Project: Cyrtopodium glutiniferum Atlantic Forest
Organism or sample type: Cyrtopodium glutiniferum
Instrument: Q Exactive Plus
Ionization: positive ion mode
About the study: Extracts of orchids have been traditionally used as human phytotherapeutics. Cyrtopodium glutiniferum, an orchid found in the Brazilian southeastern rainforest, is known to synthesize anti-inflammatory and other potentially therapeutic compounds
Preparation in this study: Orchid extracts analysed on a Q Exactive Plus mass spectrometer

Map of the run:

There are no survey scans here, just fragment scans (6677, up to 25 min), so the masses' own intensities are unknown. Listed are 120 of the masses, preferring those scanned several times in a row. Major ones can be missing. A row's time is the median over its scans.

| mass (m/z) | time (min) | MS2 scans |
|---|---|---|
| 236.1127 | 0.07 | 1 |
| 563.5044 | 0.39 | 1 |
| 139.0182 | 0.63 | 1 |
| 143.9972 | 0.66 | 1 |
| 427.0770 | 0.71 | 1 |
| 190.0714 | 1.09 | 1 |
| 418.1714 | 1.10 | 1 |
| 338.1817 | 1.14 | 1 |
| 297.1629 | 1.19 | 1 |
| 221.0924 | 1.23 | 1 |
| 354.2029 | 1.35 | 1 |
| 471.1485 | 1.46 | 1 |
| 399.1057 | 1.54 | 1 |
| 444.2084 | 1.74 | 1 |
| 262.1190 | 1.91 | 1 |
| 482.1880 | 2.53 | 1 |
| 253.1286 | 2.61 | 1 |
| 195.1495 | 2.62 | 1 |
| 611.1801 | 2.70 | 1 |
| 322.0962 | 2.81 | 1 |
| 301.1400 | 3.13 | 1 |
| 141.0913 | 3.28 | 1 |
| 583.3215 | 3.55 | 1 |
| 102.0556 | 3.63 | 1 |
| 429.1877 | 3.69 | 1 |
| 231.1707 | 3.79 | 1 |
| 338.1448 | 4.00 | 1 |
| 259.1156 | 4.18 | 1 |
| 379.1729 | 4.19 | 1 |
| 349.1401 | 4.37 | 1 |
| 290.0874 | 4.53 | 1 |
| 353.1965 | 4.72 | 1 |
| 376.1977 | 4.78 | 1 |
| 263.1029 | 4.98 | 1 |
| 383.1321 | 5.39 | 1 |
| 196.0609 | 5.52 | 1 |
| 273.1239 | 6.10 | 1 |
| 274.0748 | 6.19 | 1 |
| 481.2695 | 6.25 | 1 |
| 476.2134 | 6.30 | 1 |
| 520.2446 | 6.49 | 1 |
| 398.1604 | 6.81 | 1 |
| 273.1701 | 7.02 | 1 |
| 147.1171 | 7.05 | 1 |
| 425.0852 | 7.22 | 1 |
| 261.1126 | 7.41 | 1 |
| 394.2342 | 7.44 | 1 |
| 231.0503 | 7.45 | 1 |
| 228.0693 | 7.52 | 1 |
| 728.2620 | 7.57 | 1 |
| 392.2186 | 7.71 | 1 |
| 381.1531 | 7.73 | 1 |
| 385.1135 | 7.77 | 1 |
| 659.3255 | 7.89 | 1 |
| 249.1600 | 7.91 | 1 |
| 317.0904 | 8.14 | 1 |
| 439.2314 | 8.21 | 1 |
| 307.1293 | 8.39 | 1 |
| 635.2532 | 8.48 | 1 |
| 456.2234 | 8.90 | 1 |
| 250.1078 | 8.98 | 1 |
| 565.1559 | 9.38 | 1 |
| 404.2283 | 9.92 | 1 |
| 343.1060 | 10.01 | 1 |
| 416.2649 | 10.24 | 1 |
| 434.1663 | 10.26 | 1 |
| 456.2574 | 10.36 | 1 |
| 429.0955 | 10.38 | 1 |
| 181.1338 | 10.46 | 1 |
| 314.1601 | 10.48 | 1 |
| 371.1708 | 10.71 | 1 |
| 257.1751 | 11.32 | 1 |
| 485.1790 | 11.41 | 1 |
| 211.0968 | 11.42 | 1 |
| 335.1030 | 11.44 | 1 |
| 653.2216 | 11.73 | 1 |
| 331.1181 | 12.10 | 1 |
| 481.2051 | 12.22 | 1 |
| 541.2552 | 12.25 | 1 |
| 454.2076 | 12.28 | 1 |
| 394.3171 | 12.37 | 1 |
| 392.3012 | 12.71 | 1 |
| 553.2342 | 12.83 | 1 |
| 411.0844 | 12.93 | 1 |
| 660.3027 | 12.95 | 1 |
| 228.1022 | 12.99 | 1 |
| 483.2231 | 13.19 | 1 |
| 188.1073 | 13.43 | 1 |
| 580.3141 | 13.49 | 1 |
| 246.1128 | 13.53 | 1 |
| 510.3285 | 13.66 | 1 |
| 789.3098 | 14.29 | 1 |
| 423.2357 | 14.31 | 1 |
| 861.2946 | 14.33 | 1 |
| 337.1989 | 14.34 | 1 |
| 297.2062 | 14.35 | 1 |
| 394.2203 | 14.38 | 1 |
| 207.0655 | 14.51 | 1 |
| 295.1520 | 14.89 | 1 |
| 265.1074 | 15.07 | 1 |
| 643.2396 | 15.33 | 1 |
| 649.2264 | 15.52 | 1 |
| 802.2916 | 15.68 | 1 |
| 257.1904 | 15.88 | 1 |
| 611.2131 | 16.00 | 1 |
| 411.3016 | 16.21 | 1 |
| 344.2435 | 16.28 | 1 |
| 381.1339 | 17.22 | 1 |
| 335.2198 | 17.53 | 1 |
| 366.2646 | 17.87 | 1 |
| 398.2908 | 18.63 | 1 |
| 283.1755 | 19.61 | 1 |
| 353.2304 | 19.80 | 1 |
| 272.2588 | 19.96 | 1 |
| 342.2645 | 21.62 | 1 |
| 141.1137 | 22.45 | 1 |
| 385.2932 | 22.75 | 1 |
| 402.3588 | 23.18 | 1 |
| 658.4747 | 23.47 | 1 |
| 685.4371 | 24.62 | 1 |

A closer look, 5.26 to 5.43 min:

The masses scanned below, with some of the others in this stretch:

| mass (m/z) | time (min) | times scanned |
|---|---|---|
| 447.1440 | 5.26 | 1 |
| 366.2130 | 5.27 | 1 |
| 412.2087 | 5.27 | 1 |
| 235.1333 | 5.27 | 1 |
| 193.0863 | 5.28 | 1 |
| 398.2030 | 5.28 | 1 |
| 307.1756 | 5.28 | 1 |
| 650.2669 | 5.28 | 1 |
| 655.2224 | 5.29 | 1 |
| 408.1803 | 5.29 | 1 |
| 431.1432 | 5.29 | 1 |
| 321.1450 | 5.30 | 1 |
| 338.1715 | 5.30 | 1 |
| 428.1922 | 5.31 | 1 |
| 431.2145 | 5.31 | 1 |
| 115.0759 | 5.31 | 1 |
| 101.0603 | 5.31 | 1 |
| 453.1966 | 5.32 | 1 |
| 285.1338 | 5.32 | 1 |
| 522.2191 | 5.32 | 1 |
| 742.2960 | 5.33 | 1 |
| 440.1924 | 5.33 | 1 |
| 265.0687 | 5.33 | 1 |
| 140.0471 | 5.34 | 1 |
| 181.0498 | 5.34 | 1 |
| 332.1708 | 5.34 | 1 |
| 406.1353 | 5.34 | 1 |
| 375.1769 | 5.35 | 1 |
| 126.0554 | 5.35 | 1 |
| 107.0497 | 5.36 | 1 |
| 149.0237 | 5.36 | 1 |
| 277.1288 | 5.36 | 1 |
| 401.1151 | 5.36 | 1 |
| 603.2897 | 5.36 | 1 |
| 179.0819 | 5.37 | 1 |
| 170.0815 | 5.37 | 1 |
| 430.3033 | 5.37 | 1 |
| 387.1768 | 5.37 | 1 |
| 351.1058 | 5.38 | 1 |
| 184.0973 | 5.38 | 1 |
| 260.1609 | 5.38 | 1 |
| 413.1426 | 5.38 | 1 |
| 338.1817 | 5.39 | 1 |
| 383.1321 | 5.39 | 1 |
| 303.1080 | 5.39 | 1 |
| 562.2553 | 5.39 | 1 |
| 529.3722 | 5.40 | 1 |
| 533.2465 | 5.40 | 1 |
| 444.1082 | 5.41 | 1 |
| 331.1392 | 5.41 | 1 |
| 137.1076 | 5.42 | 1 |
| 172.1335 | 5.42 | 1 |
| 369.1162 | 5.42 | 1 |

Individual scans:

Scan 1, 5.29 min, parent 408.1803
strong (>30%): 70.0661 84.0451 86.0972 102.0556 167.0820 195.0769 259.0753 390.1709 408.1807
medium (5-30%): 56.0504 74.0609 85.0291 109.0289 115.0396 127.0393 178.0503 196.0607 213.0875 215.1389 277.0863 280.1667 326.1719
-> Neutral losses: H2O to 390.1709. By mass alone: 167.0820 C8H11N2O2+, 127.0393 C6H7O3+, 115.0396 C5H7O3+, 109.0289 C6H5O2+, 102.0556 C4H8NO2+, 86.0972 C5H12N+, 85.0291 C4H5O2+, 84.0451 C4H6NO+, 74.0609 C3H8NO+. Ranked ion formulas (unconfirmed): C16H30N3O7S+, score 0.29.

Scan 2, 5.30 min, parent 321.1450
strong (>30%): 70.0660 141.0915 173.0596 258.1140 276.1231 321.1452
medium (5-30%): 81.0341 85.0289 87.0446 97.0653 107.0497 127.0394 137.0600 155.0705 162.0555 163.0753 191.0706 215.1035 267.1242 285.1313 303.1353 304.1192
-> Best ion formula, uncertain: C16H21N2O5+. Estimated probability 0.59.
Peaks: m/z 70.0660 C4H8N+; m/z 81.0341 C5H5O+; m/z 85.0289 C4H5O2+; m/z 87.0446 C4H7O2+; m/z 97.0653 C6H9O+; m/z 107.0497 C7H7O+; m/z 127.0394 C6H7O3+; m/z 137.0600 C8H9O2+; m/z 141.0915 C8H13O2+; m/z 155.0705 C8H11O3+; m/z 162.0555 C9H8NO2+; m/z 191.0706 C11H11O3+; m/z 215.1035 C9H15N2O4+; m/z 258.1140 C15H16NO3+ (CH5NO2 lost); m/z 267.1242 C14H19O5+ (C2H2N2 lost); m/z 303.1353 C16H19N2O4+ (H2O lost); m/z 304.1192 C16H18NO5+ (NH3 lost); m/z 321.1452 C16H21N2O5+ (precursor)

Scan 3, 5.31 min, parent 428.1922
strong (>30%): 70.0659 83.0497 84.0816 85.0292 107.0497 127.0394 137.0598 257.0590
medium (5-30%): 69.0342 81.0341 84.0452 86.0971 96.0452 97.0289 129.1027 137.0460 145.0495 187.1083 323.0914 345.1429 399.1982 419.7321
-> By mass alone: 129.1027 C6H13N2O+, 127.0394 C6H7O3+, 107.0497 C7H7O+, 97.0289 C5H5O2+, 96.0452 C5H6NO+, 86.0971 C5H12N+, 85.0292 C4H5O2+, 84.0816 C5H10N+, 84.0452 C4H6NO+, 83.0497 C5H7O+, 81.0341 C5H5O+, 70.0659 C4H8N+, 69.0342 C4H5O+.

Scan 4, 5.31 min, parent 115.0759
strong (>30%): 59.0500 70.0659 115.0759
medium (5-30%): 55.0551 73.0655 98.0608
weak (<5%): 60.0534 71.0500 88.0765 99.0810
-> By mass alone: 73.0655 C4H9O+, 70.0659 C4H8N+.

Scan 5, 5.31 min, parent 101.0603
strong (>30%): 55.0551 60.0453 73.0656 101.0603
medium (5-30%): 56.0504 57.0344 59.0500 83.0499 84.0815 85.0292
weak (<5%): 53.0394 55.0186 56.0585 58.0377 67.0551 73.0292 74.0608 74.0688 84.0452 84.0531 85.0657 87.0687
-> Neutral losses: H2O to 83.0499, CO to 73.0656, C2H2O to 59.0500, CH2O2 to 55.0551. By mass alone: 85.0292 C4H5O2+, 83.0499 C5H7O+, 73.0656 C4H9O+, 73.0292 C3H5O2+.

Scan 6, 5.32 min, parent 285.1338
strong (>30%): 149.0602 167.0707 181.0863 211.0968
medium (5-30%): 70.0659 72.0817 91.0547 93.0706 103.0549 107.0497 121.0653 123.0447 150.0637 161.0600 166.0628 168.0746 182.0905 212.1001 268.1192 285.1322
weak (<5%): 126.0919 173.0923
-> C14H21O6+; most likely C14H20O6 as [M+H]+. No structure assigned. Estimated probability 0.77.
Peaks: m/z 91.0547 C7H7+; m/z 93.0706 C7H9+; m/z 103.0549 C8H7+; m/z 107.0497 C7H7O+; m/z 121.0653 C8H9O+; m/z 123.0447 C7H7O2+; m/z 149.0602 C9H9O2+; m/z 167.0707 C9H11O3+; m/z 181.0863 C10H13O3+; m/z 211.0968 C11H15O4+ (C3H6O2 lost); m/z 285.1322 C14H21O6+ (precursor)

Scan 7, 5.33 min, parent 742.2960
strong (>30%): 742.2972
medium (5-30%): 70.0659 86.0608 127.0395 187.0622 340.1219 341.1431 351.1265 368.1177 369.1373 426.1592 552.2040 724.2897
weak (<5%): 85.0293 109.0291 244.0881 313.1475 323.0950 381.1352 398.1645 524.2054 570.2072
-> Neutral losses: H2O to 724.2897. By mass alone: 127.0395 C6H7O3+, 109.0291 C6H5O2+, 86.0608 C4H8NO+, 85.0293 C4H5O2+, 70.0659 C4H8N+.

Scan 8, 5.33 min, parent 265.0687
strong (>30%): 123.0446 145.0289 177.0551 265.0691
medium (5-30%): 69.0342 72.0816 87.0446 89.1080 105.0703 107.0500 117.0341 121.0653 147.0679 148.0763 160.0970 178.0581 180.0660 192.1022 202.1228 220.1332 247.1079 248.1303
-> By mass alone: 123.0446 C7H7O2+, 121.0653 C8H9O+, 107.0500 C7H7O+, 105.0703 C8H9+, 89.1080 C4H13N2+, 87.0446 C4H7O2+, 72.0816 C4H10N+, 69.0342 C4H5O+.

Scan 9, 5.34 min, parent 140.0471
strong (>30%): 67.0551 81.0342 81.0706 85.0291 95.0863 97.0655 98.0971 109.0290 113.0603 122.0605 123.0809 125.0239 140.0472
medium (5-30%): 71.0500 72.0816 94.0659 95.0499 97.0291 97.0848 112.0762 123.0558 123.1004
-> By mass alone: 125.0239 C6H5O3+, 109.0290 C6H5O2+, 97.0291 C5H5O2+, 95.0499 C6H7O+, 85.0291 C4H5O2+, 81.0342 C5H5O+, 72.0816 C4H10N+, 71.0500 C4H7O+, 67.0551 C5H7+.

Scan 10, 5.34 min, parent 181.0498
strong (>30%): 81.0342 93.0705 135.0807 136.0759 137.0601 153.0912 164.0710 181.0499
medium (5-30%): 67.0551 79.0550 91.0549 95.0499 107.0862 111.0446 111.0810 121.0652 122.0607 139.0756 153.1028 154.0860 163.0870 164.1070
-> Best ion formula, uncertain: C9H9O4+.

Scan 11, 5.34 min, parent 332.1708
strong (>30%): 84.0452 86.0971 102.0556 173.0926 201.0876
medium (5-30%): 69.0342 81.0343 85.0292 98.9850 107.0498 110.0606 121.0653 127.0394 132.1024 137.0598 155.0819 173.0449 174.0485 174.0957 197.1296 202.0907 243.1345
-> By mass alone: 173.0926 C7H13N2O3+, 155.0819 C7H11N2O2+, 132.1024 C6H14NO2+, 127.0394 C6H7O3+, 121.0653 C8H9O+, 110.0606 C6H8NO+, 107.0498 C7H7O+, 102.0556 C4H8NO2+, 86.0971 C5H12N+, 85.0292 C4H5O2+, 84.0452 C4H6NO+, 81.0343 C5H5O+, 69.0342 C4H5O+.

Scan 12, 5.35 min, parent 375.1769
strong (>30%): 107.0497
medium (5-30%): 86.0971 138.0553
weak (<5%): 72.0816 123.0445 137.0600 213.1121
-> C16H27N2O8+; most likely C16H28N2O9 as [M+H-H2O]+. No structure assigned. This scan alone may not settle the call. Estimated probability 0.77.
Peaks: m/z 72.0816 C4H10N+; m/z 86.0971 C5H12N+; m/z 107.0497 C7H7O+; m/z 138.0553 C7H8NO2+
Candidates for C16H28N2O9 [M+H-H2O]+, with the chance of each: 0.13 CC(=O)NC1C(O)OC(CO)C(O)C1OC(C)C(=O)NC(C(=O)O)C(C)C (in silico); 0.87 not listed

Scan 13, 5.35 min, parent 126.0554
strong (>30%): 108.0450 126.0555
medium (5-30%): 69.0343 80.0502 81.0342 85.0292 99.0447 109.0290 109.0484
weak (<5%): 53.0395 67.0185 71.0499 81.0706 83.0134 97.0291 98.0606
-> Ion formula C6H8NO2+; adduct and structure open. Estimated probability 1.00.
Peaks: m/z 53.0395 C4H5+ (C2H3NO2 lost); m/z 67.0185 C4H3O+ (C2H5NO lost); m/z 69.0343 C4H5O+ (C2H3NO lost); m/z 71.0499 C4H7O+ (C2HNO lost); m/z 80.0502 C5H6N+ (CH2O2 lost); m/z 81.0342 C5H5O+ (CH3NO lost); m/z 85.0292 C4H5O2+ (C2H3N lost); m/z 97.0291 C5H5O2+ (CH3N lost); m/z 98.0606 C5H8NO+ (CO lost); m/z 99.0447 C5H7O2+ (HCN lost); m/z 108.0450 C6H6NO+ (H2O lost); m/z 109.0290 C6H5O2+ (NH3 lost); m/z 126.0555 C6H8NO2+ (precursor)

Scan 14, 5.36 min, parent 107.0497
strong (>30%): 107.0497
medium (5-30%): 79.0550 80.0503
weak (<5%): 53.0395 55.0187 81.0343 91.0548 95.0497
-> Ion formula C7H7O+; adduct and structure open. Estimated probability 0.98.
Peaks: m/z 53.0395 C4H5+ (C3H2O lost); m/z 55.0187 C3H3O+ (C4H4 lost); m/z 79.0550 C6H7+ (CO lost); m/z 81.0343 C5H5O+ (C2H2 lost); m/z 107.0497 C7H7O+ (precursor)

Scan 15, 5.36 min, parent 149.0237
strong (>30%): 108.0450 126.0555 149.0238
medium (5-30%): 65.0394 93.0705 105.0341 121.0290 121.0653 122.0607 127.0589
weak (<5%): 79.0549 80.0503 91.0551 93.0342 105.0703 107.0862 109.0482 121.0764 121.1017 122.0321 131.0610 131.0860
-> Best ion formula, uncertain: C8H5O3+. May be an in-source fragment.

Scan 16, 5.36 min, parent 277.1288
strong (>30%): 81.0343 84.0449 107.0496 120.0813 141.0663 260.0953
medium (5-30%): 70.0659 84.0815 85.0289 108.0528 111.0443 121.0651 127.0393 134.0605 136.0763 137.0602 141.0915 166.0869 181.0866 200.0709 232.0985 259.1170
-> By mass alone: 141.0915 C8H13O2+, 141.0663 C6H9N2O2+, 136.0763 C8H10NO+, 134.0605 C8H8NO+, 127.0393 C6H7O3+, 120.0813 C8H10N+, 111.0443 C6H7O2+, 85.0289 C4H5O2+, 84.0815 C5H10N+, 84.0449 C4H6NO+, 81.0343 C5H5O+, 70.0659 C4H8N+.

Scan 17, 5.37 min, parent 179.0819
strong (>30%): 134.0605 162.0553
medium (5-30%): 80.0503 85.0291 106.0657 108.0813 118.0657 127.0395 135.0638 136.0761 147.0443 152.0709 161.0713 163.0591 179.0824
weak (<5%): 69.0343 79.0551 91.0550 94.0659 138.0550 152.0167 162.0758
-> Ion formula C9H11N2O2+; adduct and structure open. Estimated probability 1.00.
Peaks: m/z 79.0551 C6H7+; m/z 80.0503 C5H6N+ (C4H5NO2 lost); m/z 85.0291 C4H5O2+ (C5H6N2 lost); m/z 91.0550 C7H7+ (C2H4N2O2 lost); m/z 94.0659 C6H8N+ (C3H3NO2 lost); m/z 106.0657 C7H8N+ (C2H3NO2 lost); m/z 108.0813 C7H10N+ (C2HNO2 lost); m/z 118.0657 C8H8N+ (CH3NO2 lost); m/z 134.0605 C8H8NO+ (CH3NO lost); m/z 136.0761 C8H10NO+ (HNCO lost); m/z 138.0550 C7H8NO2+ (C2H3N lost); m/z 152.0709 C8H10NO2+ (HCN lost); m/z 161.0713 C9H9N2O+ (H2O lost); m/z 162.0553 C9H8NO2+ (NH3 lost); m/z 179.0824 C9H11N2O2+ (precursor)

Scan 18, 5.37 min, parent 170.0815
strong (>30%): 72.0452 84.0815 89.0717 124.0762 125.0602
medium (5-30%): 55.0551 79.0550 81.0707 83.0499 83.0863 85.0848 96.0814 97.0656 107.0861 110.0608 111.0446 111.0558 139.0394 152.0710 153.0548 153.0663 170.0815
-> Ion formula C8H12NO3+; adduct and structure open. Estimated probability 0.98.
Peaks: m/z 55.0551 C4H7+; m/z 72.0452 C3H6NO+ (C5H6O2 lost); m/z 79.0550 C6H7+ (C2H5NO3 lost); m/z 81.0707 C6H9+ (C2H3NO3 lost); m/z 83.0499 C5H7O+ (C3H5NO2 lost); m/z 83.0863 C6H11+ (C2HNO3 lost); m/z 84.0815 C5H10N+ (C3H2O3 lost); m/z 96.0814 C6H10N+ (C2H2O3 lost); m/z 97.0656 C6H9O+ (C2H3NO2 lost); m/z 110.0608 C6H8NO+ (C2H4O2 lost); m/z 111.0446 C6H7O2+ (C2H5NO lost); m/z 124.0762 C7H10NO+ (CH2O2 lost); m/z 125.0602 C7H9O2+ (CH3NO lost); m/z 139.0394 C7H7O3+ (CH5N lost); m/z 152.0710 C8H10NO2+ (H2O lost); m/z 153.0548 C8H9O3+ (NH3 lost); m/z 170.0815 C8H12NO3+ (precursor)

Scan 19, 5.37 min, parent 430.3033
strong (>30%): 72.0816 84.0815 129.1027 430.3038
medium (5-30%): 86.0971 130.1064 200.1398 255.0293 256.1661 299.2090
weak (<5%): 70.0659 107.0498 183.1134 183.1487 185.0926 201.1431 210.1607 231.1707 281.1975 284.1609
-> C20H40N5O5+; most likely C20H39N5O5 as [M+H]+. No structure assigned. Estimated probability 0.98.
Peaks: m/z 70.0659 C4H8N+; m/z 72.0816 C4H10N+; m/z 84.0815 C5H10N+; m/z 86.0971 C5H12N+; m/z 129.1027 C6H13N2O+; m/z 200.1398 C9H18N3O2+; m/z 256.1661 C12H22N3O3+; m/z 299.2090 C14H27N4O3+; m/z 430.3038 C20H40N5O5+ (precursor)

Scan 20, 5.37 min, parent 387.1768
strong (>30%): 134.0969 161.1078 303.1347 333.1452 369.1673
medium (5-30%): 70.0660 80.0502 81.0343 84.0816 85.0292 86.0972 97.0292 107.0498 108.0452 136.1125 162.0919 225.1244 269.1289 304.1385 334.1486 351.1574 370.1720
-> Best ion formula, uncertain: C17H27N2O8+. Estimated probability 0.61.
Peaks: m/z 70.0660 C4H8N+; m/z 80.0502 C5H6N+; m/z 81.0343 C5H5O+; m/z 84.0816 C5H10N+; m/z 85.0292 C4H5O2+; m/z 86.0972 C5H12N+; m/z 97.0292 C5H5O2+; m/z 107.0498 C7H7O+; m/z 108.0452 C6H6NO+; m/z 134.0969 C9H12N+; m/z 136.1125 C9H14N+; m/z 161.1078 C10H13N2+; m/z 162.0919 C10H12NO+; m/z 225.1244 C11H17N2O3+; m/z 303.1347 C16H19N2O4+; m/z 351.1574 C17H23N2O6+ (2 H2O lost); m/z 369.1673 C17H25N2O7+ (H2O lost)

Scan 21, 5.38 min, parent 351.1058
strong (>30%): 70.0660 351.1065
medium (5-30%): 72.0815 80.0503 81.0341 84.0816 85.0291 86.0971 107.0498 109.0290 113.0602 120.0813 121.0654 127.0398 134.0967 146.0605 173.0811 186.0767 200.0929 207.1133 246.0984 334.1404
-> By mass alone: 146.0605 C9H8NO+, 134.0967 C9H12N+, 127.0398 C6H7O3+, 121.0654 C8H9O+, 120.0813 C8H10N+, 113.0602 C6H9O2+, 109.0290 C6H5O2+, 107.0498 C7H7O+, 86.0971 C5H12N+, 85.0291 C4H5O2+, 84.0816 C5H10N+, 81.0341 C5H5O+, 80.0503 C5H6N+, 72.0815 C4H10N+, 70.0660 C4H8N+.

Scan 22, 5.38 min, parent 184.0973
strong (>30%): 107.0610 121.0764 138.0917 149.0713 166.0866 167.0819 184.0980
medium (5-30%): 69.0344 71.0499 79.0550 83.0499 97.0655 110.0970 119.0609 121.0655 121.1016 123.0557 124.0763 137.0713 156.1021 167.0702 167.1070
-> Ion formula C9H14NO3+; adduct and structure open. This ion alone may not settle the call.

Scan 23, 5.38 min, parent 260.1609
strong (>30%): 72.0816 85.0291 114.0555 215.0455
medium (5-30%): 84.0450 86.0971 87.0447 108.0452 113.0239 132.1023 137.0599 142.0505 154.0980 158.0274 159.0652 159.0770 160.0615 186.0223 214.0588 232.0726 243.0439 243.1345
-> Best ion formula, uncertain: C11H22N3O4+. The call may need more than this one scan. Estimated probability 0.62.
Peaks: m/z 72.0816 C4H10N+; m/z 84.0450 C4H6NO+; m/z 85.0291 C4H5O2+; m/z 86.0971 C5H12N+; m/z 87.0447 C4H7O2+; m/z 108.0452 C6H6NO+; m/z 113.0239 C5H5O3+; m/z 114.0555 C5H8NO2+; m/z 132.1023 C6H14NO2+; m/z 137.0599 C8H9O2+; m/z 142.0505 C6H8NO3+; m/z 154.0980 C7H12N3O+; m/z 159.0652 C7H11O4+; m/z 159.0770 C6H11N2O3+; m/z 160.0615 C6H10NO4+; m/z 243.1345 C11H19N2O4+ (NH3 lost)

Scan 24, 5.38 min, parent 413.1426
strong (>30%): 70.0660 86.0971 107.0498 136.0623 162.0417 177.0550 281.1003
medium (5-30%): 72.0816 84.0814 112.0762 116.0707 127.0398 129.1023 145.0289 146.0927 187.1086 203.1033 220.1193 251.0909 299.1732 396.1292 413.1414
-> [M+H]+ of C15H20N6O8; best candidate, uncertain: N6-Threonylcarbamoyladenosine, CC(O)C(NC(=O)Nc1ncnc2c1ncn2C1OC(CO)C(O)C1O)C(=O)O. Estimated probability 0.69.
Peaks: m/z 70.0660 C4H8N+; m/z 72.0816 C4H10N+; m/z 84.0814 C5H10N+; m/z 86.0971 C5H12N+; m/z 107.0498 C7H7O+; m/z 112.0762 C6H10NO+; m/z 116.0707 C5H10NO2+; m/z 127.0398 C6H7O3+; m/z 129.1023 C6H13N2O+; m/z 136.0623 C5H6N5+; m/z 145.0289 C9H5O2+; m/z 146.0927 C5H12N3O2+; m/z 162.0417 C6H4N5O+; m/z 177.0550 C10H9O3+; m/z 187.1086 C8H15N2O3+; m/z 203.1033 C8H15N2O4+; m/z 220.1193 C9H18NO5+; m/z 251.0909 C9H11N6O3+; m/z 281.1003 C10H13N6O4+; m/z 413.1414 C15H21N6O8+ (precursor)
Candidates for C15H20N6O8 [M+H]+, with the chance of each: 0.69 N6-Threonylcarbamoyladenosine, CC(O)C(NC(=O)Nc1ncnc2c1ncn2C1OC(CO)C(O)C1O)C(=O)O; 0.03 CC(O)C(NC(=O)Nc1ncnc2nc[nH]c12)C(=O)OC1OC(CO)C(O)C1O; 0.28 not listed

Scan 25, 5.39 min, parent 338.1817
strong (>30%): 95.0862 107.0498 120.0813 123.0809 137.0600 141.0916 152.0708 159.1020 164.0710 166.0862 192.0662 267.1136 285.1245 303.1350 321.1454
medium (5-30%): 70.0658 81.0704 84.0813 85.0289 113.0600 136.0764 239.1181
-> Ion formula C14H28NO8+; adduct and structure open. This scan alone may not settle the call. Estimated probability 0.96.
Peaks: m/z 81.0704 C6H9+; m/z 85.0289 C4H5O2+; m/z 95.0862 C7H11+; m/z 107.0498 C7H7O+; m/z 113.0600 C6H9O2+; m/z 123.0809 C8H11O+; m/z 137.0600 C8H9O2+; m/z 141.0916 C8H13O2+; m/z 152.0708 C8H10NO2+; m/z 159.1020 C8H15O3+; m/z 164.0710 C9H10NO2+; m/z 166.0862 C9H12NO2+

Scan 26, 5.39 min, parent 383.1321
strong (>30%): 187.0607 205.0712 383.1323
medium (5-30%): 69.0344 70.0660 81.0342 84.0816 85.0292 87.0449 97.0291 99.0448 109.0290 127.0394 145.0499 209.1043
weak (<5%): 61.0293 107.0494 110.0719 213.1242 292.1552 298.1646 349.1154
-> By mass alone: 127.0394 C6H7O3+, 109.0290 C6H5O2+, 99.0448 C5H7O2+, 97.0291 C5H5O2+, 87.0449 C4H7O2+, 85.0292 C4H5O2+, 84.0816 C5H10N+, 81.0342 C5H5O+, 70.0660 C4H8N+, 69.0344 C4H5O+.

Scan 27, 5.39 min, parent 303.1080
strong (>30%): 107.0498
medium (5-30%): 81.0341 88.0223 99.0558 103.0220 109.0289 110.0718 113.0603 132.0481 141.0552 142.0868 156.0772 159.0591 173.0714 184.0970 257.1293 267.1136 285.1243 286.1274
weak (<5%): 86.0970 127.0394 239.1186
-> Neutral losses: C6H10O5 to 141.0552. By mass alone: 156.0772 C6H10N3O2+, 142.0868 C7H12NO2+, 141.0552 C7H9O3+, 113.0603 C6H9O2+, 110.0718 C5H8N3+, 109.0289 C6H5O2+, 107.0498 C7H7O+, 99.0558 C4H7N2O+, 81.0341 C5H5O+.

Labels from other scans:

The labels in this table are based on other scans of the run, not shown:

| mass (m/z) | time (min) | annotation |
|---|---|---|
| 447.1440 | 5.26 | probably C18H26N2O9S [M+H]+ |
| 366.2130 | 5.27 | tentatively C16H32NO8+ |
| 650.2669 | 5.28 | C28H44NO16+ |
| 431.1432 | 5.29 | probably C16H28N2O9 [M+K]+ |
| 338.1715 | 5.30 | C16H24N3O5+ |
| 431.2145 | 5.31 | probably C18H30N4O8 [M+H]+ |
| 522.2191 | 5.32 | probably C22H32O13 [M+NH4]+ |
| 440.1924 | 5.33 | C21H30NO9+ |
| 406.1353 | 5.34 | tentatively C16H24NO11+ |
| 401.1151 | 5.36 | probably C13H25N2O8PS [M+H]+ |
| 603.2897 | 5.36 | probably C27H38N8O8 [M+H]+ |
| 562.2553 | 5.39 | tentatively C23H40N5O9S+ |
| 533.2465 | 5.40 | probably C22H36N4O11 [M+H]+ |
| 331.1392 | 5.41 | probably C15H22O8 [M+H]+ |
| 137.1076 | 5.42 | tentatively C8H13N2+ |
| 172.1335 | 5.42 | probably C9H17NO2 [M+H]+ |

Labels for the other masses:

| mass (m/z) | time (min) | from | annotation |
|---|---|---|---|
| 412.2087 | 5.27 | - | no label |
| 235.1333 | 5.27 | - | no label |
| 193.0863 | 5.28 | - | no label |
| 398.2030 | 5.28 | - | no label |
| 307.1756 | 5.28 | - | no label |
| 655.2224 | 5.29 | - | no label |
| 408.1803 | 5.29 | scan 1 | no label |
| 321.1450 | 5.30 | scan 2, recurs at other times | tentatively C16H21N2O5+ (perhaps background, or a peak's tail) |
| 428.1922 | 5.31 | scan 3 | no label |
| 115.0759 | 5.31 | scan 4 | no label |
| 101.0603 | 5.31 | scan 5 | no label |
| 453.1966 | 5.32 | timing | probably [M+Na]+ of the molecule that gives 431.2145 (C18H30N4O8) |
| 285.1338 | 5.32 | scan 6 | probably C14H20O6 [M+H]+ |
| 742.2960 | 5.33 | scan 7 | no label |
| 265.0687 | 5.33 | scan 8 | no label |
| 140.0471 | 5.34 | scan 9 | no label |
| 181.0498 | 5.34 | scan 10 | tentatively C9H9O4+ |
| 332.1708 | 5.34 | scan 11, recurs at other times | no label (perhaps background, or a peak's tail) |
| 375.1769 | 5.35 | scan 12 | probably C16H28N2O9 [M+H-H2O]+ |
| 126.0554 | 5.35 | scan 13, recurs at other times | C6H8NO2+ (perhaps background, or a peak's tail) |
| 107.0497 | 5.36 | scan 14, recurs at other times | C7H7O+ (perhaps background, or a peak's tail) |
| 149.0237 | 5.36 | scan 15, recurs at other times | tentatively C8H5O3+ (perhaps background, or a peak's tail) |
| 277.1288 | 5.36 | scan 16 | no label |
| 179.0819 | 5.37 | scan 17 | C9H11N2O2+ |
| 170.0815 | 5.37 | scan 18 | C8H12NO3+ |
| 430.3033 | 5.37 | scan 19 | probably C20H39N5O5 [M+H]+ |
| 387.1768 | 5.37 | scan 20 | tentatively C17H27N2O8+ |
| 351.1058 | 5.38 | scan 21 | no label |
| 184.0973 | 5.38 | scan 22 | probably C9H14NO3+ |
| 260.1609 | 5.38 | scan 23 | tentatively C11H22N3O4+ |
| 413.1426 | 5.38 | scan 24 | tentatively N6-Threonylcarbamoyladenosine, C15H20N6O8 [M+H]+ |
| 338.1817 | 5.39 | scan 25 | probably C14H28NO8+ |
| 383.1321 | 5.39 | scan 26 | no label |
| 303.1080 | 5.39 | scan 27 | no label |
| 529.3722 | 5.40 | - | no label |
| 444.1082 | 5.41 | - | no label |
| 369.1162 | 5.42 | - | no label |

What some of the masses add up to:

- At 5.31 min, 2 masses probably come from one molecule, C18H30N4O8: 431.2145 [M+H]+ and 453.1966 [M+Na]+.